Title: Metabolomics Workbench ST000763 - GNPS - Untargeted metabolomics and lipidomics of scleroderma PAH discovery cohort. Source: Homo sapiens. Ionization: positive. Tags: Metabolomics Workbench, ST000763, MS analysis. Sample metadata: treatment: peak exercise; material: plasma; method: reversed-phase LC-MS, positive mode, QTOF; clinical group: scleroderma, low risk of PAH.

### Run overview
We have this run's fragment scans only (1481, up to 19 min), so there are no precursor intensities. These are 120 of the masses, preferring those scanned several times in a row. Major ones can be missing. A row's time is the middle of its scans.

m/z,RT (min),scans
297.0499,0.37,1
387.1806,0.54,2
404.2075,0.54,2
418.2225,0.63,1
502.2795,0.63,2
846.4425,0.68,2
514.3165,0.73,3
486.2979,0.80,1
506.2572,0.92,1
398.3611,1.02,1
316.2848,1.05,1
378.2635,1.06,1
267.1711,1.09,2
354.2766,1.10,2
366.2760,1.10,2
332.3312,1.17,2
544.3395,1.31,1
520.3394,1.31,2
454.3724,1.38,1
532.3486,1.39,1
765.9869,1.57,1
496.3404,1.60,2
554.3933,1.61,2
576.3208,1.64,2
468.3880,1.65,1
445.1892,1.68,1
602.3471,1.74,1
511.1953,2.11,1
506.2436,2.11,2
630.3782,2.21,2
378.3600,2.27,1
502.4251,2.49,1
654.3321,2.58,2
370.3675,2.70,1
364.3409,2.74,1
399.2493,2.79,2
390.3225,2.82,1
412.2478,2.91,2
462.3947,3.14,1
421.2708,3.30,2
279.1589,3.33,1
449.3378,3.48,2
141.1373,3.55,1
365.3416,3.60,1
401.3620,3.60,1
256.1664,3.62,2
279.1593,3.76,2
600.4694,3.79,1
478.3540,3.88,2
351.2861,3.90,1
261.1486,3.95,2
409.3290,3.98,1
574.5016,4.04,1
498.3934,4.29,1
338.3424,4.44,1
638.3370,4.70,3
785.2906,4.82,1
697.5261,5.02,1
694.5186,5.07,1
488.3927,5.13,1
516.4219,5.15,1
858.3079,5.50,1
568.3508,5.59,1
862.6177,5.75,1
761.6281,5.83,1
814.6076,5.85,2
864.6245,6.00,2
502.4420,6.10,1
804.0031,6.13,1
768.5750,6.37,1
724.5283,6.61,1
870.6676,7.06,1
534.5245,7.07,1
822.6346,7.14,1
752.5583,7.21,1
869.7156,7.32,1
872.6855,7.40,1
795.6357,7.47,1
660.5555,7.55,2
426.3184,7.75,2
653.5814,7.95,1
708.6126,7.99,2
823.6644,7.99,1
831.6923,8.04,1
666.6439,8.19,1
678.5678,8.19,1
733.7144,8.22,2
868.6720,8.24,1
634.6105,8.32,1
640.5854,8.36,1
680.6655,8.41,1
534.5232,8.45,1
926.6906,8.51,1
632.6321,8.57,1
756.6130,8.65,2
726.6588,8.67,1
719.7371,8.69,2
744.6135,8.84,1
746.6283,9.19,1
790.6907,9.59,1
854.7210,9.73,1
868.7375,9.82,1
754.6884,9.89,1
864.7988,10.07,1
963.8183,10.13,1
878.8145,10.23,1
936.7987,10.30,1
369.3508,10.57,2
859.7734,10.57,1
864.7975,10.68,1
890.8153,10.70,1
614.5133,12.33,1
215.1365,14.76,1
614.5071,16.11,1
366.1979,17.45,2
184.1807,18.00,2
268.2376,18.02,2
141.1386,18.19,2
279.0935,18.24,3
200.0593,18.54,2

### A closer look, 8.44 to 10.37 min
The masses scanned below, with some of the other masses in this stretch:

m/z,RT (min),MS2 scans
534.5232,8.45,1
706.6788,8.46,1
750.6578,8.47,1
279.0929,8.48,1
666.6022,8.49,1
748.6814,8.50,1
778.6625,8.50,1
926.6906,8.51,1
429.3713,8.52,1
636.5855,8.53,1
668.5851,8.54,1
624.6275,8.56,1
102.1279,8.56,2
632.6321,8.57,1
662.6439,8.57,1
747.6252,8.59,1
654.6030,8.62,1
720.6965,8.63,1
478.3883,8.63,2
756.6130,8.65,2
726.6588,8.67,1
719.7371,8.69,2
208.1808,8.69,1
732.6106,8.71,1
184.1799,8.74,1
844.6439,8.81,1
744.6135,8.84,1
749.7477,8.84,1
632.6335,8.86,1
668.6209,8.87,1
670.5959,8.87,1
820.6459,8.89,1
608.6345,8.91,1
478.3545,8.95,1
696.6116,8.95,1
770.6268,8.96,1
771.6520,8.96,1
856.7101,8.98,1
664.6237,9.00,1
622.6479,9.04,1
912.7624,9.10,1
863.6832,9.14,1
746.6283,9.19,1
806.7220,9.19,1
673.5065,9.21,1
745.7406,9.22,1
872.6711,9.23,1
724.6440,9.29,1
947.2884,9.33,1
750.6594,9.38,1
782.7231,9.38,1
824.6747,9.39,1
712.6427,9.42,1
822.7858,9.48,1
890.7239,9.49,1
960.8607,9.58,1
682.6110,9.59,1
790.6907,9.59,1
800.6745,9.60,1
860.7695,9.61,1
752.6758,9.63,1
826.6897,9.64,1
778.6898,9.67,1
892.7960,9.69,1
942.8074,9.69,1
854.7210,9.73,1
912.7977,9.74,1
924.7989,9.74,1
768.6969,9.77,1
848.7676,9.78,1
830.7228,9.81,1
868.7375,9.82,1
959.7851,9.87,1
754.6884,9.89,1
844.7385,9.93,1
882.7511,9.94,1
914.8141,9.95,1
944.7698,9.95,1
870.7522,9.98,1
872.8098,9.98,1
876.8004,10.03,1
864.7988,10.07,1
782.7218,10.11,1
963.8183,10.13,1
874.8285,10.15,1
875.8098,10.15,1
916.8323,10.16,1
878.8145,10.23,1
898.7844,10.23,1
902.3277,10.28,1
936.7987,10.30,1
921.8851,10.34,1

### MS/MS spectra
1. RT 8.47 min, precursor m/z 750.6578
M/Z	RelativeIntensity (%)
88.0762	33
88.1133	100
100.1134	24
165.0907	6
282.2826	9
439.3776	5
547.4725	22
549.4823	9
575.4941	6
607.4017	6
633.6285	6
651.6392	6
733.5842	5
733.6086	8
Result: Best ion formula, uncertain: C46H88NO6+. This scan alone may not settle the call. Estimated probability 0.69.
Annotated peaks: 165.0907: C10H13O2+ | 439.3776: C27H51O4+ | 547.4725: C35H63O4+

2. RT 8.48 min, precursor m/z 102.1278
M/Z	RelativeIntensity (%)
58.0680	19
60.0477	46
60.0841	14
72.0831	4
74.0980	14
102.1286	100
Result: Best ion formula, uncertain: C6H16N+.

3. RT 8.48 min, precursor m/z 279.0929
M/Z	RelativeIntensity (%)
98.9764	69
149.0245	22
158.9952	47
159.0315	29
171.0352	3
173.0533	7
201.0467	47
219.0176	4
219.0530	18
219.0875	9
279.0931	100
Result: The ion is C18H16OP+. Much of the strong signal is not assigned to this ion.

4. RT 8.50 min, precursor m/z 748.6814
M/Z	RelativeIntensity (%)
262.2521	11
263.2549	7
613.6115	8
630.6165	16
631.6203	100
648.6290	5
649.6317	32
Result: Best ion formula, uncertain: C47H90NO5+. Estimated probability 0.65.
Annotated peaks: 262.2521: C18H32N+ | 613.6115: C39H81O4+ | 630.6165: C42H80NO2+ | 631.6203: C46H79+ | 648.6290: C42H82NO3+ | 649.6317: C46H81O+

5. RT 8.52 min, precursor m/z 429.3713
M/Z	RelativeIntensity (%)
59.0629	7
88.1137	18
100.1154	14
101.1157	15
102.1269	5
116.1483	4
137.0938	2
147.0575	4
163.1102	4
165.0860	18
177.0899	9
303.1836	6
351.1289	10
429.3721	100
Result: The ion is C29H49O2+. This scan alone may not settle the call.

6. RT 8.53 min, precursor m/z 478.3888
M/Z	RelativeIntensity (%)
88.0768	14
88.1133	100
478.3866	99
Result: Best ion formula, uncertain: C29H52NO4+. Estimated probability 0.83. Likely class: Steroids and steroid derivatives.
Annotated peaks: 88.0768: C4H10NO+ | 88.1133: C5H14N+ | 478.3866: C29H52NO4+ precursor

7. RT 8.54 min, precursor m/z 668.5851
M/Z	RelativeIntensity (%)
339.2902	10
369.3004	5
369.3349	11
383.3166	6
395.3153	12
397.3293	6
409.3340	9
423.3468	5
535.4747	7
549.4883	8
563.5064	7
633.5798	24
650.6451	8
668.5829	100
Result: Level 3: TG 37:1 | C40H74O6 | [M+NH4]+.
Annotated peaks: 339.2902: C21H39O3+ | 369.3004: C22H41O4+ | 369.3349: C23H45O3+ | 383.3166: C23H43O4+ | 395.3153: C24H43O4+ | 397.3293: C24H45O4+ | 409.3340: C25H45O4+ | 423.3468: C26H47O4+ | 535.4747: C34H63O4+ | 549.4883: C35H65O4+ | 563.5064: C36H67O4+ | 668.5829: C40H78NO6+ precursor

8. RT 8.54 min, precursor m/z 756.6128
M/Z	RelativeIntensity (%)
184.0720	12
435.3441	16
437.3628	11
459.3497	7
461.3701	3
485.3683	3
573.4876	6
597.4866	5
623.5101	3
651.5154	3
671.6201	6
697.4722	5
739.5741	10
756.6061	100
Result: Precursor ion composition C47H82NO6+; no structure assigned.
Annotated peaks: 437.3628: C27H49O4+ | 459.3497: C29H47O4+ | 573.4876: C37H65O4+ | 597.4866: C39H65O4+ | 671.6201: C44H81NO3+• | 756.6061: C47H82NO6+ precursor

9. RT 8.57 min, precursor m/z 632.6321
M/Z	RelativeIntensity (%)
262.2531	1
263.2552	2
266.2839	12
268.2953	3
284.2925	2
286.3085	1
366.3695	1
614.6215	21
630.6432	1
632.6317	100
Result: Ion C42H82NO2+, likely [M+H-H2O]+ of C42H83NO3; structure open. This scan alone may not settle the call. Estimated probability 0.74.
Annotated peaks: 262.2531: C18H32N+ | 266.2839: C18H36N+ | 614.6215: C42H80NO+ loss of H2O | 632.6317: C42H82NO2+ precursor

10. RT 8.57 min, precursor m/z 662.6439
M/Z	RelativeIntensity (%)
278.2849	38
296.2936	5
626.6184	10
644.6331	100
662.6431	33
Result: A weak lead: Cer 43:2;O2, C43H83NO3, [M+H]+. Estimated probability 0.59.
Annotated peaks: 278.2849: C19H36N+ | 296.2936: C19H38NO+ | 644.6331: C43H82NO2+ loss of H2O | 662.6431: C43H84NO3+ precursor

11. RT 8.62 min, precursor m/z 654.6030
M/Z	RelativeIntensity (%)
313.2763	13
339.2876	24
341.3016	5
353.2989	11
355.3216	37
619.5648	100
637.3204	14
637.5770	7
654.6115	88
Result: Fragments are those of a diacylglycerol. Mass fits DG 37:1, C40H76O5, as [M+NH4]+.
Annotated peaks: 339.2876: C21H39O3+ | 355.3216: C22H43O3+ | 619.5648: C40H75O4+ loss of H2O + NH3 | 637.5770: C40H77O5+ loss of NH3 | 654.6115: C40H80NO5+ precursor

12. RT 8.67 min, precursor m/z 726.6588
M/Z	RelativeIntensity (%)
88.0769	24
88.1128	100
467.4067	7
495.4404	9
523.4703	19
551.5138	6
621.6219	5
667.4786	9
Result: The ion is C44H88NO6+. Estimated probability 0.97. Likely class: Glycerolipids.
Annotated peaks: 495.4404: C31H59O4+ | 523.4703: C33H63O4+ | 621.6219: C41H81O3+

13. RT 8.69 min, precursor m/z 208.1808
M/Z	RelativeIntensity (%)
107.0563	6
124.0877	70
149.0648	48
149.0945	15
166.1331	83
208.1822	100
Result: Best ion formula, uncertain: C12H22N3+. Estimated probability 0.62.
Annotated peaks: 124.0877: C6H10N3+ loss of C6H12 | 166.1331: C9H16N3+ loss of C3H6 | 208.1822: C12H22N3+ precursor
Candidates for C12H21N3 [M+H]+, with the chance of each: 4,6-dimethyl-N,N-dipropylpyrimidin-2-amine, CCCN(CCC)c1nc(C)cc(C)n1 (0.14) | not listed (0.86)

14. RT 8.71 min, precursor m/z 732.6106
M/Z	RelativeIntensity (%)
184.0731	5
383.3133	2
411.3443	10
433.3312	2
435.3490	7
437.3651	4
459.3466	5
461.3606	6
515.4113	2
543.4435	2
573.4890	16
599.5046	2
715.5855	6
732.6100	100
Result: triacylglycerol; TG 42:4; C45H78O6; [M+NH4]+. Only the total of carbons and double bonds is known.
Annotated peaks: 433.3312: C27H45O4+ | 435.3490: C27H47O4+ | 437.3651: C27H49O4+ | 459.3466: C29H47O4+ | 461.3606: C29H49O4+ | 515.4113: C33H55O4+ | 543.4435: C35H59O4+ | 573.4890: C37H65O4+ | 599.5046: C39H67O4+ | 715.5855: C45H79O6+ loss of NH3 | 732.6100: C45H82NO6+ precursor

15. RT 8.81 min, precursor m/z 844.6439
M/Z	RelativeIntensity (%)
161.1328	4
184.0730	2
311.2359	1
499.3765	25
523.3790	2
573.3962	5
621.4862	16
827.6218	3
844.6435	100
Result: Precursor loses NH3 to 827.6218. Fragments with one fitting formula: 161.1328 C12H17+.

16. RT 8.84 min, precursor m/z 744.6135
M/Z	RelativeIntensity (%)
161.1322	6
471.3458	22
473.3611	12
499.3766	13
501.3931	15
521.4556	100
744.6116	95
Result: Best ion formula, uncertain: C46H82NO6+.
Annotated peaks: 161.1322: C12H17+ | 471.3458: C30H47O4+ | 473.3611: C30H49O4+ | 499.3766: C32H51O4+ | 501.3931: C32H53O4+ | 521.4556: C33H61O4+ | 744.6116: C46H82NO6+ precursor

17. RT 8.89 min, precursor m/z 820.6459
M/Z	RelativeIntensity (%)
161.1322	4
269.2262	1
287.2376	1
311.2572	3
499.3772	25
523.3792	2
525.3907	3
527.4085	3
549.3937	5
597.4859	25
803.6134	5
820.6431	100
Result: Best ion formula, uncertain: C52H86NO6+. Estimated probability 0.61.
Annotated peaks: 161.1322: C12H17+ | 269.2262: C20H29+ | 287.2376: C20H31O+ | 311.2572: C19H35O3+ | 499.3772: C32H51O4+ | 523.3792: C34H51O4+ | 527.4085: C34H55O4+ | 549.3937: C36H53O4+ | 597.4859: C39H65O4+ | 820.6431: C52H86NO6+ precursor

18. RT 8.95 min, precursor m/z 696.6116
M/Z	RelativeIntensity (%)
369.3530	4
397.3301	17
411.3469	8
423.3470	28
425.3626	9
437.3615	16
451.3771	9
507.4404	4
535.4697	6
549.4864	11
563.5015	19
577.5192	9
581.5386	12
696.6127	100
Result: The ion is C42H82NO6+. Estimated probability 1.00.
Annotated peaks: 369.3530: C27H45+ | 397.3301: C24H45O4+ | 411.3469: C25H47O4+ | 423.3470: C26H47O4+ | 425.3626: C26H49O4+ | 437.3615: C27H49O4+ | 451.3771: C28H51O4+ | 507.4404: C32H59O4+ | 535.4697: C34H63O4+ | 549.4864: C35H65O4+ | 563.5015: C36H67O4+ | 577.5192: C37H69O4+ | 696.6127: C42H82NO6+ precursor

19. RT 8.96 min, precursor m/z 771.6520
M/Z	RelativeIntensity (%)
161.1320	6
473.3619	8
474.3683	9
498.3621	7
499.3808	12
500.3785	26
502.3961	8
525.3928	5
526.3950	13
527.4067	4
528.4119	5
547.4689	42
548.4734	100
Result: Best ion formula, uncertain: C49H87O6+.

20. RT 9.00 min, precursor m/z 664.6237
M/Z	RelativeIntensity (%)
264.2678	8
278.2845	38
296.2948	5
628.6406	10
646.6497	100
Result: Best ion formula, uncertain: C42H82NO4+. Much of the strong signal is not assigned to this ion.

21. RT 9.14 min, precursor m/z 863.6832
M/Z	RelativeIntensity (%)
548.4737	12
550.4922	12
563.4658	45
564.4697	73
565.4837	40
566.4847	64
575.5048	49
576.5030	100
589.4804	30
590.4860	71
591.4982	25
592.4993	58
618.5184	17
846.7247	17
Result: Best ion formula, uncertain: C54H91N2O6+. Another ion of the same compound would help confirm this. Estimated probability 0.75.
Annotated peaks: 563.4658: C35H63O5+ | 565.4837: C35H65O5+ | 575.5048: C37H67O4+ | 589.4804: C37H65O5+ | 591.4982: C37H67O5+ | 592.4993: C39H64N2O2+•

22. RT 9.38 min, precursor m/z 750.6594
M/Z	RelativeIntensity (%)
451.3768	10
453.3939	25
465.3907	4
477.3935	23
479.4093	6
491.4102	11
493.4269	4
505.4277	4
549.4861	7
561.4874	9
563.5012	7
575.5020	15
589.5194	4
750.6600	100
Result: The ion is C46H88NO6+. Estimated probability 0.99. Likely class: Glycerolipids.
Annotated peaks: 451.3768: C28H51O4+ | 453.3939: C28H53O4+ | 477.3935: C30H53O4+ | 479.4093: C30H55O4+ | 491.4102: C31H55O4+ | 493.4269: C31H57O4+ | 505.4277: C32H57O4+ | 549.4861: C35H65O4+ | 561.4874: C36H65O4+ | 563.5012: C36H67O4+ | 575.5020: C37H67O4+ | 589.5194: C38H69O4+ | 750.6600: C46H88NO6+ precursor

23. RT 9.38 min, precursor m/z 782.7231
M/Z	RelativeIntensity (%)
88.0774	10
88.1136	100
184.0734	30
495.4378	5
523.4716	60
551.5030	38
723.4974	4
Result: Level 4: C48H96NO6+.
Annotated peaks: 523.4716: C33H63O4+ | 551.5030: C35H67O4+

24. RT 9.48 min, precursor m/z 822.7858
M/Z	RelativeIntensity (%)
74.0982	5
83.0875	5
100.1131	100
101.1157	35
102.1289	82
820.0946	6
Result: Fragments with one fitting formula: 102.1289 C6H16N+, 100.1131 C6H14N+.

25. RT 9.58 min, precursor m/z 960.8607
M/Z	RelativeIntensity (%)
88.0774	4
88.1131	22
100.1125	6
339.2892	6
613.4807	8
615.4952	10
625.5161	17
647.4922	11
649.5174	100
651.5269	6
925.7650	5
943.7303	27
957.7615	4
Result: Fragments with one fitting formula: 100.1125 C6H14N+, 88.1131 C5H14N+.

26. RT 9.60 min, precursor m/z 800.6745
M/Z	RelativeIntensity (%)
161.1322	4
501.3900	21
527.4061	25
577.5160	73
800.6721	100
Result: The ion is C48H91NNaO6+. Another ion of the same compound would help confirm this. Estimated probability 0.91.
Annotated peaks: 161.1322: C12H17+ | 501.3900: C30H54NaO4+ | 527.4061: C32H56NaO4+ | 800.6721: C48H91NNaO6+ precursor

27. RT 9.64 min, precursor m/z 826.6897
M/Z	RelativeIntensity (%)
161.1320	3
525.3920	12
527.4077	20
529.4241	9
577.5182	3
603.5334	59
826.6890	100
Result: The ion is C50H93NNaO6+. Another ion of the same compound would help confirm this. Estimated probability 0.90.
Annotated peaks: 161.1320: C12H17+ | 525.3920: C32H54NaO4+ | 527.4077: C32H56NaO4+ | 826.6890: C50H93NNaO6+ precursor

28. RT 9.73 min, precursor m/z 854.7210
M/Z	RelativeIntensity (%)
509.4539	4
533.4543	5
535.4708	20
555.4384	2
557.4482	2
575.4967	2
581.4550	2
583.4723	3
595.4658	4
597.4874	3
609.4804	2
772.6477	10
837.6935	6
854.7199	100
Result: The ion is C54H96NO6+. Estimated probability 0.95. Likely class: Glycerolipids.
Annotated peaks: 509.4539: C32H61O4+ | 533.4543: C34H61O4+ | 535.4708: C34H63O4+ | 555.4384: C36H59O4+ | 581.4550: C38H61O4+ | 583.4723: C38H63O4+ | 597.4874: C39H65O4+ | 772.6477: C48H86NO6+ loss of C6H10 | 837.6935: C54H93O6+ loss of NH3 | 854.7199: C54H96NO6+ precursor

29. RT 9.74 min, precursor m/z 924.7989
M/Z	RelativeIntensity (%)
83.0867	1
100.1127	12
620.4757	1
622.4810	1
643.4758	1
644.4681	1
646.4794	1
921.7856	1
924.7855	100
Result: Fragments with one fitting formula: 100.1127 C6H14N+, 83.0867 C6H11+.

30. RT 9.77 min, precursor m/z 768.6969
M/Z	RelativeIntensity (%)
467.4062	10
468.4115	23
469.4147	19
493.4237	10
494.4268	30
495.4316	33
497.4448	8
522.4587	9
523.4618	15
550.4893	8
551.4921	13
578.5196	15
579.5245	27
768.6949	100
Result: Best ion formula, uncertain: C47H92NO6+. What was isolated is the M+2 isotope of that ion. Estimated probability 0.60.

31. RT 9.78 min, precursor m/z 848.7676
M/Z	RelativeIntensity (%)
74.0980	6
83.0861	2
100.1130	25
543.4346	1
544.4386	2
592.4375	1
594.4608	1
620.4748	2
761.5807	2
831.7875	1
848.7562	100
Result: The ion is C53H102NO6+. Estimated probability 0.97. Likely class: Glycerolipids.
Annotated peaks: 83.0861: C6H11+

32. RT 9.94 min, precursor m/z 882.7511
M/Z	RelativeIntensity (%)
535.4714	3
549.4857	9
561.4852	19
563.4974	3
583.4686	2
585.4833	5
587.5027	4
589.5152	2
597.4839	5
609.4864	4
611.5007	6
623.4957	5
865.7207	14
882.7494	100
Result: The ion is C56H100NO6+. Estimated probability 0.93. Likely class: Glycerolipids.
Annotated peaks: 535.4714: C34H63O4+ | 549.4857: C35H65O4+ | 561.4852: C36H65O4+ | 587.5027: C38H67O4+ | 609.4864: C40H65O4+ | 611.5007: C40H67O4+ | 623.4957: C40H65NO4+• | 882.7494: C56H100NO6+ precursor

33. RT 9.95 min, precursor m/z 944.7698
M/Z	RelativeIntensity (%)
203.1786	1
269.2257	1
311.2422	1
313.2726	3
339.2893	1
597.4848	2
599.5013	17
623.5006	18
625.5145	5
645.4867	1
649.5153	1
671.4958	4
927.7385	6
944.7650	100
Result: The ion is C61H102NO6+. Estimated probability 0.99.
Annotated peaks: 203.1786: C15H23+ | 269.2257: C20H29+ | 313.2726: C19H37O3+ | 339.2893: C21H39O3+ | 597.4848: C39H65O4+ | 599.5013: C39H67O4+ | 623.5006: C41H67O4+ | 645.4867: C43H65O4+ | 671.4958: C44H65NO4+• | 944.7650: C61H102NO6+ precursor

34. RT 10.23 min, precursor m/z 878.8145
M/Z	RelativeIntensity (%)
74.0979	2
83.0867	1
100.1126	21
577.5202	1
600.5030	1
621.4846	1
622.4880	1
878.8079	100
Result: Fragments with one fitting formula: 100.1126 C6H14N+, 83.0867 C6H11+.

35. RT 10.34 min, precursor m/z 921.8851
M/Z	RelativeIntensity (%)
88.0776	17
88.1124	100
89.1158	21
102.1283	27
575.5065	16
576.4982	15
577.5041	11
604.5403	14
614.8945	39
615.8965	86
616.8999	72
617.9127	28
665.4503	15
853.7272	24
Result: Fragments with one fitting formula: 102.1283 C6H16N+, 88.1124 C5H14N+.

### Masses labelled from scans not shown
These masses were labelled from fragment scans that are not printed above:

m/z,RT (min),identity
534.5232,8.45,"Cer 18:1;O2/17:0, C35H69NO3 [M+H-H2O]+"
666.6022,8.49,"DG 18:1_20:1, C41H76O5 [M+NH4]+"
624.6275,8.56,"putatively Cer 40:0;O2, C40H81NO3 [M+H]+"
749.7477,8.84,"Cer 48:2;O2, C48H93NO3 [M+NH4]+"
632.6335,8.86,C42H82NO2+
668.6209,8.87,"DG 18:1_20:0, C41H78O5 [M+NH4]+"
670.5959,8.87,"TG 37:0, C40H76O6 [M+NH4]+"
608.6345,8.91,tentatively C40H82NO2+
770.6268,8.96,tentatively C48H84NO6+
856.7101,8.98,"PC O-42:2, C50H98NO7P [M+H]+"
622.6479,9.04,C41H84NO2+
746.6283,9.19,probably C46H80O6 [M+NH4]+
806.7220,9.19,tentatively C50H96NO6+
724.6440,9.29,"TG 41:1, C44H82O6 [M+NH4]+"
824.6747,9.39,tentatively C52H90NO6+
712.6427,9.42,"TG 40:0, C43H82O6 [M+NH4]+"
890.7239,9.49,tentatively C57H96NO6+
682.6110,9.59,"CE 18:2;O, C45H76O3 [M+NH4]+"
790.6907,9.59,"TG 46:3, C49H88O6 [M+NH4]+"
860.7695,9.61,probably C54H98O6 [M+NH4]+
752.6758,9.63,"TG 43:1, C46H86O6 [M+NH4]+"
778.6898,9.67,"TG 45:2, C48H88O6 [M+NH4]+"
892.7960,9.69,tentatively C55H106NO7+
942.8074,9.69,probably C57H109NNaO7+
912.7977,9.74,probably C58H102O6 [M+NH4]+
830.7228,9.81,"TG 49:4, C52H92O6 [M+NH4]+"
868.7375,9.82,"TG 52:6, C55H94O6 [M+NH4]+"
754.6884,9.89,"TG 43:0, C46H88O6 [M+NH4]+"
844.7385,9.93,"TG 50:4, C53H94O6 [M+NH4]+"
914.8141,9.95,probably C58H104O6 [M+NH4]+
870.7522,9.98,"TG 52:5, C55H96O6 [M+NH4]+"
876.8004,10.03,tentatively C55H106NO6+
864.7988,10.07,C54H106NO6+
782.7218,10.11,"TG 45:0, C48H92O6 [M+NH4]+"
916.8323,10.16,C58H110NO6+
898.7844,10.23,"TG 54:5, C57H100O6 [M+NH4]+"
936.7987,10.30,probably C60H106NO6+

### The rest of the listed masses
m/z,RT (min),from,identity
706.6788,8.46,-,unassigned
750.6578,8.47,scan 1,tentatively C46H88NO6+
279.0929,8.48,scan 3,probably C18H16OP+ (the spectrum may be mixed)
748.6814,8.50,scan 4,tentatively C47H90NO5+
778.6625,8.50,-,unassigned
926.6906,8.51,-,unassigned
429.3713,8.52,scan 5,probably C29H49O2+
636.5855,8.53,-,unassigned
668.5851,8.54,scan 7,"TG 37:1, C40H74O6 [M+NH4]+"
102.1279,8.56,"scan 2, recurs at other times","tentatively C6H16N+ (perhaps background, or a peak's tail)"
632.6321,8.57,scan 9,probably C42H83NO3 [M+H-H2O]+
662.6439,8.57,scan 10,"tentatively Cer 43:2;O2, C43H83NO3 [M+H]+"
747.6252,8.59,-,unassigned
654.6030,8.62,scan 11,"DG 37:1, C40H76O5 [M+NH4]+"
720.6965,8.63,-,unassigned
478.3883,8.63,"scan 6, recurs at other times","tentatively C29H52NO4+ (perhaps background, or a peak's tail)"
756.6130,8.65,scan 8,C47H82NO6+
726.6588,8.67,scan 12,C44H88NO6+
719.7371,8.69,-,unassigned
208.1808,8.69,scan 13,tentatively C12H22N3+
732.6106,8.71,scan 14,"TG 42:4, C45H78O6 [M+NH4]+"
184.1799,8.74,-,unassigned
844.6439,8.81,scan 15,unassigned
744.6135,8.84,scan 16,tentatively C46H82NO6+
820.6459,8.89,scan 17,tentatively C52H86NO6+
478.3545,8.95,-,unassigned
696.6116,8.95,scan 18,C42H82NO6+
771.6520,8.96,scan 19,tentatively C49H87O6+
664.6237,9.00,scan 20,tentatively C42H82NO4+ (the spectrum may be mixed)
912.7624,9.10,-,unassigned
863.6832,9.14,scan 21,tentatively C54H91N2O6+
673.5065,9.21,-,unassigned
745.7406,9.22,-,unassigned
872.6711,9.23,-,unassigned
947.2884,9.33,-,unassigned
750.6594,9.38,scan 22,C46H88NO6+
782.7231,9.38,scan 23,C48H96NO6+
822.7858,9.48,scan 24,unassigned
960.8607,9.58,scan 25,unassigned
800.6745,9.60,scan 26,probably C48H91NNaO6+
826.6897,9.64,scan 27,probably C50H93NNaO6+
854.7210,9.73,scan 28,C54H96NO6+
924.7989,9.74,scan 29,unassigned
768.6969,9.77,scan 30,perhaps an isotope peak of C47H92NO6+
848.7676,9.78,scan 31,C53H102NO6+
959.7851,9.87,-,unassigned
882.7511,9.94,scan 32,C56H100NO6+
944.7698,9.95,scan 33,C61H102NO6+
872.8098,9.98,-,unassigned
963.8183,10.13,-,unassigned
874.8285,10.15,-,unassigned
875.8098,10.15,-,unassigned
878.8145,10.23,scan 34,unassigned
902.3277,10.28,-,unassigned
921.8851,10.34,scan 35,unassigned